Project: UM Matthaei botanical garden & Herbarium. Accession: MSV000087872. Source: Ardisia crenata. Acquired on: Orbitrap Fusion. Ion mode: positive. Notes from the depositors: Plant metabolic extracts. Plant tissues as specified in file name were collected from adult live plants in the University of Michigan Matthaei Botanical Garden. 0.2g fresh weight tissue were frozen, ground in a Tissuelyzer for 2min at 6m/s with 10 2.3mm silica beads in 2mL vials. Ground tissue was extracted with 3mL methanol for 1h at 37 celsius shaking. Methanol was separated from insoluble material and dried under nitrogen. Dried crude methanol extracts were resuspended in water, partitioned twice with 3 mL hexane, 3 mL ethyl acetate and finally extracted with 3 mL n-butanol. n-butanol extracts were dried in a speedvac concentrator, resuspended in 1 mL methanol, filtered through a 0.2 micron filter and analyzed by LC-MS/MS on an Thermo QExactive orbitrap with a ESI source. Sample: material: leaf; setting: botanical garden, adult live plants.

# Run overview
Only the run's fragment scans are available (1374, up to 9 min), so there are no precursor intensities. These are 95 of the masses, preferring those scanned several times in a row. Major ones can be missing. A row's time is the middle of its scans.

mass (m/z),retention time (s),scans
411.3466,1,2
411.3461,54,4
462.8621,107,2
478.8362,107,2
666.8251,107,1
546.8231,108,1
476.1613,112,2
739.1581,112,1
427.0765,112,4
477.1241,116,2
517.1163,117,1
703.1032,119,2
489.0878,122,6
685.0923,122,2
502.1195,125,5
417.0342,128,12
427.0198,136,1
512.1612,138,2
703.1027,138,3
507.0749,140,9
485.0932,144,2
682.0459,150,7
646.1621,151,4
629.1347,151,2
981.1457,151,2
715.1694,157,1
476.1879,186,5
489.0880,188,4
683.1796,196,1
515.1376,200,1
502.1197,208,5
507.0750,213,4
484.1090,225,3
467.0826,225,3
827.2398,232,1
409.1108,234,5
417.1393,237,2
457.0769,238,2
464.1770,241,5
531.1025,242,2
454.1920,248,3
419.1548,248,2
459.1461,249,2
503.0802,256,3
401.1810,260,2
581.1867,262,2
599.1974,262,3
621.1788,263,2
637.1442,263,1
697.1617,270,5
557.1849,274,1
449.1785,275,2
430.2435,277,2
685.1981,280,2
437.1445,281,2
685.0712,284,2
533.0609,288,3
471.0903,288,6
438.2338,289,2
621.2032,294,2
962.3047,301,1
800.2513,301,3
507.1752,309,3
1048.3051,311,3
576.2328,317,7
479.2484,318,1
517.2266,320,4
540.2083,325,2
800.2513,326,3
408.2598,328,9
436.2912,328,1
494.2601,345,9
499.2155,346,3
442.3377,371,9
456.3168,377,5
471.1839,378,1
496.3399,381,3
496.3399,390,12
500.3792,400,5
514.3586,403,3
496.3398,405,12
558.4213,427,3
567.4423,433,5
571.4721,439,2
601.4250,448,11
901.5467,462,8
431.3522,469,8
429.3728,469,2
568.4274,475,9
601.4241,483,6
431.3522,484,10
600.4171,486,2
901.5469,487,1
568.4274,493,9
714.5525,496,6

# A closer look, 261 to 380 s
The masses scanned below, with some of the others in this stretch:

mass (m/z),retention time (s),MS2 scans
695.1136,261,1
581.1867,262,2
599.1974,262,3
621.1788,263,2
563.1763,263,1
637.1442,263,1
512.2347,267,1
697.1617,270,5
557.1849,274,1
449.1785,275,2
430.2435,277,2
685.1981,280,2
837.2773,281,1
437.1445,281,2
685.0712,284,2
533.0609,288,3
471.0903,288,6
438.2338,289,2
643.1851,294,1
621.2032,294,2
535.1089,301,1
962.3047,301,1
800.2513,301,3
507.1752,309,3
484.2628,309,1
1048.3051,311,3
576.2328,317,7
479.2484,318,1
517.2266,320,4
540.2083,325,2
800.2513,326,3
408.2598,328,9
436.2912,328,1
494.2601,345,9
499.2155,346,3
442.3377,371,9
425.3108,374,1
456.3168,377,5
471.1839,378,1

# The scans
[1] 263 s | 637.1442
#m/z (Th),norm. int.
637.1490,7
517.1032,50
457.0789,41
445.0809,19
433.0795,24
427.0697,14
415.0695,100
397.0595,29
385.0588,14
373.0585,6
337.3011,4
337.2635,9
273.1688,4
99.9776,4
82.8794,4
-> Ranked ion formulas (unconfirmed): C19H34NaO22+, score 0.20. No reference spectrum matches.

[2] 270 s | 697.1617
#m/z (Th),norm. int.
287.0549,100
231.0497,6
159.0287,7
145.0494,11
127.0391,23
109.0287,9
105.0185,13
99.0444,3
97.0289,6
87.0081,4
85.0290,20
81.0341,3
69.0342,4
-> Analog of kaempferol-3-O-hexoxyl-hexoside (O=c1c(OC2OC(COC3OC(CO)C(O)C(O)C3O)C(O)C(O)C2O)c(-c2ccc(O)cc2)oc2cc(O)cc(O)c12); mass difference +86.0004, +C3H2O3. Ion C30H33O19+, neutral C30H32O19. Likely change: a malonyl group added. The scaffold is a hypothesis.
Peaks:
  69.0342 C4H5O+
  81.0341 C5H5O+
  85.0290 C4H5O2+
  97.0289 C5H5O2+
  109.0287 C6H5O2+
  127.0391 C6H7O3+
  145.0494 C6H9O4+
  159.0287 C6H7O5+
  231.0497 C9H11O7+
  287.0549 C15H11O6+

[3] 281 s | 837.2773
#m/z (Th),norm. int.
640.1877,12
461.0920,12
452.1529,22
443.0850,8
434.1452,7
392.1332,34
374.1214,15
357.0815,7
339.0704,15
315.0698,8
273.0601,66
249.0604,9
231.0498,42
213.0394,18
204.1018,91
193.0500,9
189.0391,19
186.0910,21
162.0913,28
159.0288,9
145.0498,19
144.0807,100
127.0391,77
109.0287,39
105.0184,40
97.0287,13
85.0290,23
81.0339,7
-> Low-mass fragments fit 144.0807 C10H10N+, 127.0391 C6H7O3+, 109.0287 C6H5O2+, 105.0184 C3H5O4+, 97.0287 C5H5O2+, 85.0290 C4H5O2+, 81.0339 C5H5O+. No confident formula. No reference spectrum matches.

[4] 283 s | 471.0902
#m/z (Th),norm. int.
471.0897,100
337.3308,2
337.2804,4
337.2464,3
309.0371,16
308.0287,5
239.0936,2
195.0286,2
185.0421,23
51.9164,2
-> Likely Kaempferol-3-O-glucoside, O=c1c(OC2OC(CO)C(O)C(O)C2O)c(-c2ccc(O)cc2)oc2cc(O)cc(O)c12 or a close isomer (C21H20O11, [M+Na]+).
Peaks:
  185.0421 C6H10NaO5+
  195.0286 C9H7O5+
  308.0287 C15H9NaO6+•
  309.0371 C15H10NaO6+ loss of C6H10O5
  471.0897 C21H20NaO11+ (precursor)

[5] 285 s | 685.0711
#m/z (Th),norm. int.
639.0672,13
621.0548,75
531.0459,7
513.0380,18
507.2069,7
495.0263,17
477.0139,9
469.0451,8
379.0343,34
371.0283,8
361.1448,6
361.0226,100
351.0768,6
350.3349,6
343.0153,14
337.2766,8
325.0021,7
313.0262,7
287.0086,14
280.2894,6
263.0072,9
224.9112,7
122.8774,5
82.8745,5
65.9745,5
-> Precursor loses CH2O2 to 639.0672, CH2O2 + H2O to 621.0548. No confident formula. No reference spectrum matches.

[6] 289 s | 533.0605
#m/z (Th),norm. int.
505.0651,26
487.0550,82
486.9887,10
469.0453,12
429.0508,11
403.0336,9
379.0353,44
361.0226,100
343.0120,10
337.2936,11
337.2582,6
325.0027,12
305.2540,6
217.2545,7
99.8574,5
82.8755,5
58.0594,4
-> Precursor loses CO to 505.0651, CH2O2 to 487.0550, CH2O2 + H2O to 469.0453. Ranked ion formulas (unconfirmed): C14H22NaO20+, score 0.27; C22H23Cl2O11+, score 0.13; C20H21O15S+, score 0.13. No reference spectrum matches.

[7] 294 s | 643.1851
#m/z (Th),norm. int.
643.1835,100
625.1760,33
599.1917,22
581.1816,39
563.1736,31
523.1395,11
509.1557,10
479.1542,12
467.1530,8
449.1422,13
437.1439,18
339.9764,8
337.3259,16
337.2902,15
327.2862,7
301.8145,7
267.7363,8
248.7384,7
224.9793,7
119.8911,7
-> Ion formula probably C26H36NaO17+.
Peaks:
  449.1422 C20H26NaO10+ loss of C6H10O7
  467.1530 C20H28NaO11+ loss of C6H8O6
  563.1736 C25H32NaO13+ loss of CH4O4
  581.1816 C25H34NaO14+ loss of CH2O3
  625.1760 C26H34NaO16+ loss of H2O
  643.1835 C26H36NaO17+ (precursor)

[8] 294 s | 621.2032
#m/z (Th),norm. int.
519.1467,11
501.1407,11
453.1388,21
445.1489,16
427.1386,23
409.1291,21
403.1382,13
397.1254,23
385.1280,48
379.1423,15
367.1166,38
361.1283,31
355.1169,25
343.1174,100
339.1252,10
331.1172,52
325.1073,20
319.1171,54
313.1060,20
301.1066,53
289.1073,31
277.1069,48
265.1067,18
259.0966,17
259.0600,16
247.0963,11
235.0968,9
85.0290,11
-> Ion formula probably C26H37O17+. Another ion of the same compound would help confirm this.
Peaks:
  85.0290 C4H5O2+
  235.0968 C13H15O4+
  247.0963 C14H15O4+
  259.0600 C14H11O5+
  259.0966 C15H15O4+
  265.1067 C14H17O5+
  277.1069 C15H17O5+
  289.1073 C16H17O5+
  301.1066 C17H17O5+
  313.1060 C18H17O5+
  319.1171 C17H19O6+
  325.1073 C19H17O5+
  331.1172 C18H19O6+
  361.1283 C19H21O7+
  409.1291 C23H21O7+
  427.1386 C23H23O8+
  445.1489 C23H25O9+
  453.1388 C21H25O11+ loss of C5H12O6
  501.1407 C25H25O11+

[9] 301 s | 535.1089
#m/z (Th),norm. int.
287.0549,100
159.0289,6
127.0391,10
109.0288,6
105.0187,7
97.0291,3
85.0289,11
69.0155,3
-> Likely UNII-Y21Y84KXUM, O=C(O)CC(=O)OCC1OC(Oc2c(-c3ccc(O)cc3)oc3cc(O)cc(O)c3c2=O)C(O)C(O)C1O or a close isomer (C24H22O14, [M+H]+).
Peaks:
  85.0289 C4H5O2+
  105.0187 C3H5O4+
  109.0288 C6H5O2+
  127.0391 C6H7O3+
  159.0289 C6H7O5+
  287.0549 C15H11O6+

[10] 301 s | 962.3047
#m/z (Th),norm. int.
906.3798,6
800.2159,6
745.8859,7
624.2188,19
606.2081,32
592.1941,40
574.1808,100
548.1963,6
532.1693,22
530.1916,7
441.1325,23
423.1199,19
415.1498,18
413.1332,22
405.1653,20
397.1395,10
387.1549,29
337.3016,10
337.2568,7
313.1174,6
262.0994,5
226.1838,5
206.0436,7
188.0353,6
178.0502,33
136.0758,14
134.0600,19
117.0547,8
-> Low-mass fragments fit 136.0758 C8H10NO+, 117.0547 C5H9O3+. No confident formula. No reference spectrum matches.

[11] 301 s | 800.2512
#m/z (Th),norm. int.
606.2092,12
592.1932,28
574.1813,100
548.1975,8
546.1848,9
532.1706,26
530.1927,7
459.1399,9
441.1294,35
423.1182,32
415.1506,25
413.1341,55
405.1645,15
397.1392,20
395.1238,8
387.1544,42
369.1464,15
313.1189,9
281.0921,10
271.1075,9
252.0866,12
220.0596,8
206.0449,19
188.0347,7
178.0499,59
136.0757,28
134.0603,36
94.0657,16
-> Low-mass fragments fit 94.0657 C6H8N+. No confident formula. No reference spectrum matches.

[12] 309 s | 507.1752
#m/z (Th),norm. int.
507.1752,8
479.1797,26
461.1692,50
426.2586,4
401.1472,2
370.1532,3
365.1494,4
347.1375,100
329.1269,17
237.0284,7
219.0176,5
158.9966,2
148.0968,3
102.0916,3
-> Precursor loses CO to 479.1797, CH2O2 to 461.1692. Ranked ion formulas (unconfirmed): C19H31N4O10S+, score 0.29. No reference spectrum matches.

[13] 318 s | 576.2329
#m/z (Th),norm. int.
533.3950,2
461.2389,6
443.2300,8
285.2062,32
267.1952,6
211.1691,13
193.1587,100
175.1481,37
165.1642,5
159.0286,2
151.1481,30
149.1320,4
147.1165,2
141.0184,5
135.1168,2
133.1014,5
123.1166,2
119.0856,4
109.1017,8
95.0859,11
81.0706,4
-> Low-mass fragments fit 165.1642 C12H21+, 151.1481 C11H19+, 109.1017 C8H13+, 95.0859 C7H11+. No confident formula. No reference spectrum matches.

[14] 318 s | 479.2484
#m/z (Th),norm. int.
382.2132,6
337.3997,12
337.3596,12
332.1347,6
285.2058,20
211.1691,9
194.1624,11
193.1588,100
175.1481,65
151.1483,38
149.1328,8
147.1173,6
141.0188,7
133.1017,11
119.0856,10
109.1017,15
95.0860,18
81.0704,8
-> Ranked ion formulas (unconfirmed): C22H39O11+, score 0.88. The first would be C22H38O11 as [M+H]+. Assuming C22H39O11+: fragment formulas: 285.2058 C16H29O4+, 211.1691 C13H23O2+, 193.1588 C13H21O+, 175.1481 C13H19+, 151.1483 C11H19+, 149.1328 C11H17+, 147.1173 C11H15+, 141.0188 C6H5O4+, 133.1017 C10H13+, 119.0856 C9H11+, 109.1017 C8H13+, 95.0860 C7H11+, 81.0704 C6H9+. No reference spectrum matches.

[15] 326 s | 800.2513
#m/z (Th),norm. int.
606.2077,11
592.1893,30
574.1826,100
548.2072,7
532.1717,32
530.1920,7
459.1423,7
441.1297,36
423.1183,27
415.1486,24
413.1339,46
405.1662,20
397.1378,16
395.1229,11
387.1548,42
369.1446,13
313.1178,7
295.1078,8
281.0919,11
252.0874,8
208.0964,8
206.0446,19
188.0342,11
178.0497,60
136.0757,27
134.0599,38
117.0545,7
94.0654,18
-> Low-mass fragments fit 117.0545 C5H9O3+, 94.0654 C6H8N+. No confident formula. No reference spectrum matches.

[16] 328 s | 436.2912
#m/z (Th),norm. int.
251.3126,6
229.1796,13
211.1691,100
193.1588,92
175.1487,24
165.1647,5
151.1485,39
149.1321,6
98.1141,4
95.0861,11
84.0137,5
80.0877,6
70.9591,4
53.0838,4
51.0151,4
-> Ranked ion formulas (unconfirmed): C21H42NO8+, score 0.77. The first would be C21H38O8 as [M+NH4]+. Assuming C21H42NO8+: assigned product ions: 229.1796 C13H25O3+, 211.1691 C13H23O2+, 193.1588 C13H21O+, 175.1487 C13H19+, 165.1647 C12H21+, 151.1485 C11H19+, 149.1321 C11H17+, 95.0861 C7H11+. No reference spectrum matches.

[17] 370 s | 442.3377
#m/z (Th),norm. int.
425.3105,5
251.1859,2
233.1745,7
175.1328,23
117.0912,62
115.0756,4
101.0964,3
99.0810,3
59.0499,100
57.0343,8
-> [M+NH4]+ of C21H44O8, probably PPG (7), CC(O)COC(C)COC(C)COC(C)COC(C)COC(C)COC(C)CO.
Ranked candidates for C21H44O8 [M+NH4]+:
  PPG (7), CC(O)COC(C)COC(C)COC(C)COC(C)COC(C)COC(C)CO (86%)
  CC(O)COCC(C)OCC(C)OCC(C)OCC(C)OCC(C)OCC(C)O (3%)
  other (11%)
Peaks:
  57.0343 C3H5O+
  59.0499 C3H7O+
  117.0912 C6H13O2+
  175.1328 C9H19O3+
  233.1745 C12H25O4+
  425.3105 C21H45O8+ loss of NH3

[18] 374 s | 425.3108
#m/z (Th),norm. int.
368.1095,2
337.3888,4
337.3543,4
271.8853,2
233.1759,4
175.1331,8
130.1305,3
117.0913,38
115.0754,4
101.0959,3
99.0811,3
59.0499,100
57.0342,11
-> Elutes with scan 17, and together they fit one molecule, C21H44O8, as [M+NH4]+ there and [M+H]+ here. PPG (7), C21H44O8, [M+H]+, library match (level 2). SMILES O(CC(C)O)C(C)COC(C)COC(C)COC(C)COC(C)COC(C)CO. Belongs to Organic oxygen compounds > Organooxygen compounds.
Peaks:
  57.0342 C3H5O+
  59.0499 C3H7O+
  99.0811 C6H11O+
  115.0754 C6H11O2+
  117.0913 C6H13O2+
  175.1331 C9H19O3+
  233.1759 C12H25O4+ loss of C9H20O4

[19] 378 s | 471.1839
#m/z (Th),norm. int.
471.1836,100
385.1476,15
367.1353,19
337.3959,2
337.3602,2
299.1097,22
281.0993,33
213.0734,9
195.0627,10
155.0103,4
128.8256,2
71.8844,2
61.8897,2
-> [M+Na]+ of C20H32O11, probably CC(O)CC(=O)OC(C)CC(=O)OC(C)CC(=O)OC(C)CC(=O)OC(C)CC(=O)O.
Ranked candidates for C20H32O11 [M+Na]+:
  CC(O)CC(=O)OC(C)CC(=O)OC(C)CC(=O)OC(C)CC(=O)OC(C)CC(=O)O (78%)
  other (22%)
Peaks:
  195.0627 C8H12NaO4+
  213.0734 C8H14NaO5+
  281.0993 C12H18NaO6+ loss of C8H14O5
  299.1097 C12H20NaO7+ loss of C8H12O4
  367.1353 C16H24NaO8+ loss of C4H8O3
  385.1476 C16H26NaO9+ loss of C4H6O2
  471.1836 C20H32NaO11+ (precursor)

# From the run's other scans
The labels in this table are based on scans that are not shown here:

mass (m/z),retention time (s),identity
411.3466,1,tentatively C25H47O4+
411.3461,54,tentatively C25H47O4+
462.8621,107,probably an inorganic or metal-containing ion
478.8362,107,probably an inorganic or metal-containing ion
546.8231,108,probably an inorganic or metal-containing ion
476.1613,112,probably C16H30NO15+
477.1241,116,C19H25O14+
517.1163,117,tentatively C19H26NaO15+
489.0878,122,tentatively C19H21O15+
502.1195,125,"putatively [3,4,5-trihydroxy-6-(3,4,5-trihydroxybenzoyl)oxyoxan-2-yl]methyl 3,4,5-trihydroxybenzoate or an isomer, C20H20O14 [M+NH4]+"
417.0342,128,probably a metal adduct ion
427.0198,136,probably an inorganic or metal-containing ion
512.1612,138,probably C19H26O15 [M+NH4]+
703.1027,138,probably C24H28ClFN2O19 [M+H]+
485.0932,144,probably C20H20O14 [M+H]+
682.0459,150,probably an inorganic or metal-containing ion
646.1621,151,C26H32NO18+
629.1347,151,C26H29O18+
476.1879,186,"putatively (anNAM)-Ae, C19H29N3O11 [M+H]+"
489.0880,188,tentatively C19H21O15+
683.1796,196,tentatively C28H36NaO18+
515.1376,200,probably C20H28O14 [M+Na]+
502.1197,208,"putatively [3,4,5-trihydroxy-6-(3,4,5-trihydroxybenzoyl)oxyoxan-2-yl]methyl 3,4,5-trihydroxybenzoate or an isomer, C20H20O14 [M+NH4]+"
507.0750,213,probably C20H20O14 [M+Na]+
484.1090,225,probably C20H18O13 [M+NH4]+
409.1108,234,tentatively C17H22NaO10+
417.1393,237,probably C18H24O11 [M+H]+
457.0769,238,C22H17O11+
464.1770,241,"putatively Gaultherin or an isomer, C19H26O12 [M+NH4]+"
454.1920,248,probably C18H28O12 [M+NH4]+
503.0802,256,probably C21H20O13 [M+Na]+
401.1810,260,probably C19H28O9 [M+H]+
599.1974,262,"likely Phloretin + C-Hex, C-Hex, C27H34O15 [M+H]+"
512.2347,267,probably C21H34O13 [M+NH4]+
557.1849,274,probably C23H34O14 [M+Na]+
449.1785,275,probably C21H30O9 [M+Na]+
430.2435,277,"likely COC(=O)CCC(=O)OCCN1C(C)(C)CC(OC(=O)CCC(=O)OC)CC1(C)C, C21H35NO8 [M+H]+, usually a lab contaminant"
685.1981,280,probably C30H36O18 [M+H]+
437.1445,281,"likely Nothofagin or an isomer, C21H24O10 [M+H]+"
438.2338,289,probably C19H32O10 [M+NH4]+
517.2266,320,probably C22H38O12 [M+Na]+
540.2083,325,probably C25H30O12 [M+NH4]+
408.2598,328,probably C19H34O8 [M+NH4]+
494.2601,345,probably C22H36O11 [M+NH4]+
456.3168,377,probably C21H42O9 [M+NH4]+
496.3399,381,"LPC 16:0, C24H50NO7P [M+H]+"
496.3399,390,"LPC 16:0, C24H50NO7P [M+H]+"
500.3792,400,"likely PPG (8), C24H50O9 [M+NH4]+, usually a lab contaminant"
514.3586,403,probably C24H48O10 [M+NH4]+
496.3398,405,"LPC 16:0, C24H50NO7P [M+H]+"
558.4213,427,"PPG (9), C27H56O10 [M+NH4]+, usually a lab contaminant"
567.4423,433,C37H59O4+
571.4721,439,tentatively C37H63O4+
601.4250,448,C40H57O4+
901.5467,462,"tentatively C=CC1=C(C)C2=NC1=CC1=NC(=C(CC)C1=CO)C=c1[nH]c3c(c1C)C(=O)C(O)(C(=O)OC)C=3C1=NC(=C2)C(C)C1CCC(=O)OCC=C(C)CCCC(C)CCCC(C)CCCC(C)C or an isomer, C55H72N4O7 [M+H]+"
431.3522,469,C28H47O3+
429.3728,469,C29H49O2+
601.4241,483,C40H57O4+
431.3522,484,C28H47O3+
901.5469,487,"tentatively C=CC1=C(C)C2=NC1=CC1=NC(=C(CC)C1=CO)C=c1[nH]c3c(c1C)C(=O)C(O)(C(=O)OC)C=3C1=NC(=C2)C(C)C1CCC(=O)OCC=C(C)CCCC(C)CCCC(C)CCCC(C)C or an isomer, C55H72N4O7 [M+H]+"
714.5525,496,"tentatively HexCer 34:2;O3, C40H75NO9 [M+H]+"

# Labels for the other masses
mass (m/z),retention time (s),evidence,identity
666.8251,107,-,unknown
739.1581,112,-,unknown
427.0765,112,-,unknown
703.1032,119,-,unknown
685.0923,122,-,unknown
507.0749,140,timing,probably [M+Na]+ of the molecule that gives 485.0932 (C20H20O14)
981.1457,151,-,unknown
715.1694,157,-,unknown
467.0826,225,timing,probably [M+H]+ of the molecule that gives 484.1090 (C20H18O13)
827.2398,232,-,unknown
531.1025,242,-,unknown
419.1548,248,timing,probably [M+H-H2O]+ of the molecule that gives 454.1920 (C18H28O12)
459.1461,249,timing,probably [M+Na]+ of the molecule that gives 454.1920 (C18H28O12)
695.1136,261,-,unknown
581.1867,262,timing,"probably [M+H-H2O]+ of the molecule that gives 599.1974 (likely Phloretin + C-Hex, C-Hex)"
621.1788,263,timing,"probably [M+Na]+ of the molecule that gives 599.1974 (likely Phloretin + C-Hex, C-Hex)"
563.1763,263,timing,"probably [M+H-2H2O]+ of the molecule that gives 599.1974 (likely Phloretin + C-Hex, C-Hex)"
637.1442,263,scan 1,unknown
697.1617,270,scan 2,C30H33O19+
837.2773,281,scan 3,unknown
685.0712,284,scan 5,unknown
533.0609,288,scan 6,unknown
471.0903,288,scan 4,"likely Kaempferol-3-O-glucoside or an isomer, C21H20O11 [M+Na]+"
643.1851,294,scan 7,tentatively C26H36NaO17+
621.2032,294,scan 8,tentatively C26H37O17+
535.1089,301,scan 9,"likely UNII-Y21Y84KXUM or an isomer, C24H22O14 [M+H]+"
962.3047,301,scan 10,unknown
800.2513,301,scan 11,unknown
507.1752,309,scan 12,unknown
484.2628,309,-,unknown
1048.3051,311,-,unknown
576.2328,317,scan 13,unknown
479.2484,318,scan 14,unknown
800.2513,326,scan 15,unknown
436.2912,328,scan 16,unknown
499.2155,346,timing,probably [M+Na]+ of the molecule that gives 494.2601 (C22H36O11)
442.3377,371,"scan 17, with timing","probably [M+NH4]+ of the molecule that gives 425.3108 (putatively PPG (7)), usually a lab contaminant"
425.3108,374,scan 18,"putatively PPG (7), C21H44O8 [M+H]+, usually a lab contaminant"
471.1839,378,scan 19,"likely CC(O)CC(=O)OC(C)CC(=O)OC(C)CC(=O)OC(C)CC(=O)OC(C)CC(=O)O, C20H32O11 [M+Na]+"
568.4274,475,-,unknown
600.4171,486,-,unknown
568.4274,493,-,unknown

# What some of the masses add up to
- At 144 s, 2 masses probably come from one molecule, C20H20O14: 485.0932 [M+H]+ and 507.0749 [M+Na]+.
- At 225 s, 2 masses probably come from one molecule, C20H18O13: 484.1090 [M+NH4]+ and 467.0826 [M+H]+.
- At 248 s, 3 masses probably come from one molecule, C18H28O12: 454.1920 [M+NH4]+, 459.1461 [M+Na]+ and 419.1548 [M+H-H2O]+.
- At 262 s, 4 masses probably come from one molecule, likely Phloretin + C-Hex, C-Hex (C27H34O15): 599.1974 [M+H]+, 621.1788 [M+Na]+, 581.1867 [M+H-H2O]+ and 563.1763 [M+H-2H2O]+.
- At 345 s, 2 masses probably come from one molecule, C22H36O11: 494.2601 [M+NH4]+ and 499.2155 [M+Na]+.
- At 374 s, 2 masses probably come from one molecule, putatively PPG (7) (C21H44O8), usually a lab contaminant: 425.3108 [M+H]+ and 442.3377 [M+NH4]+.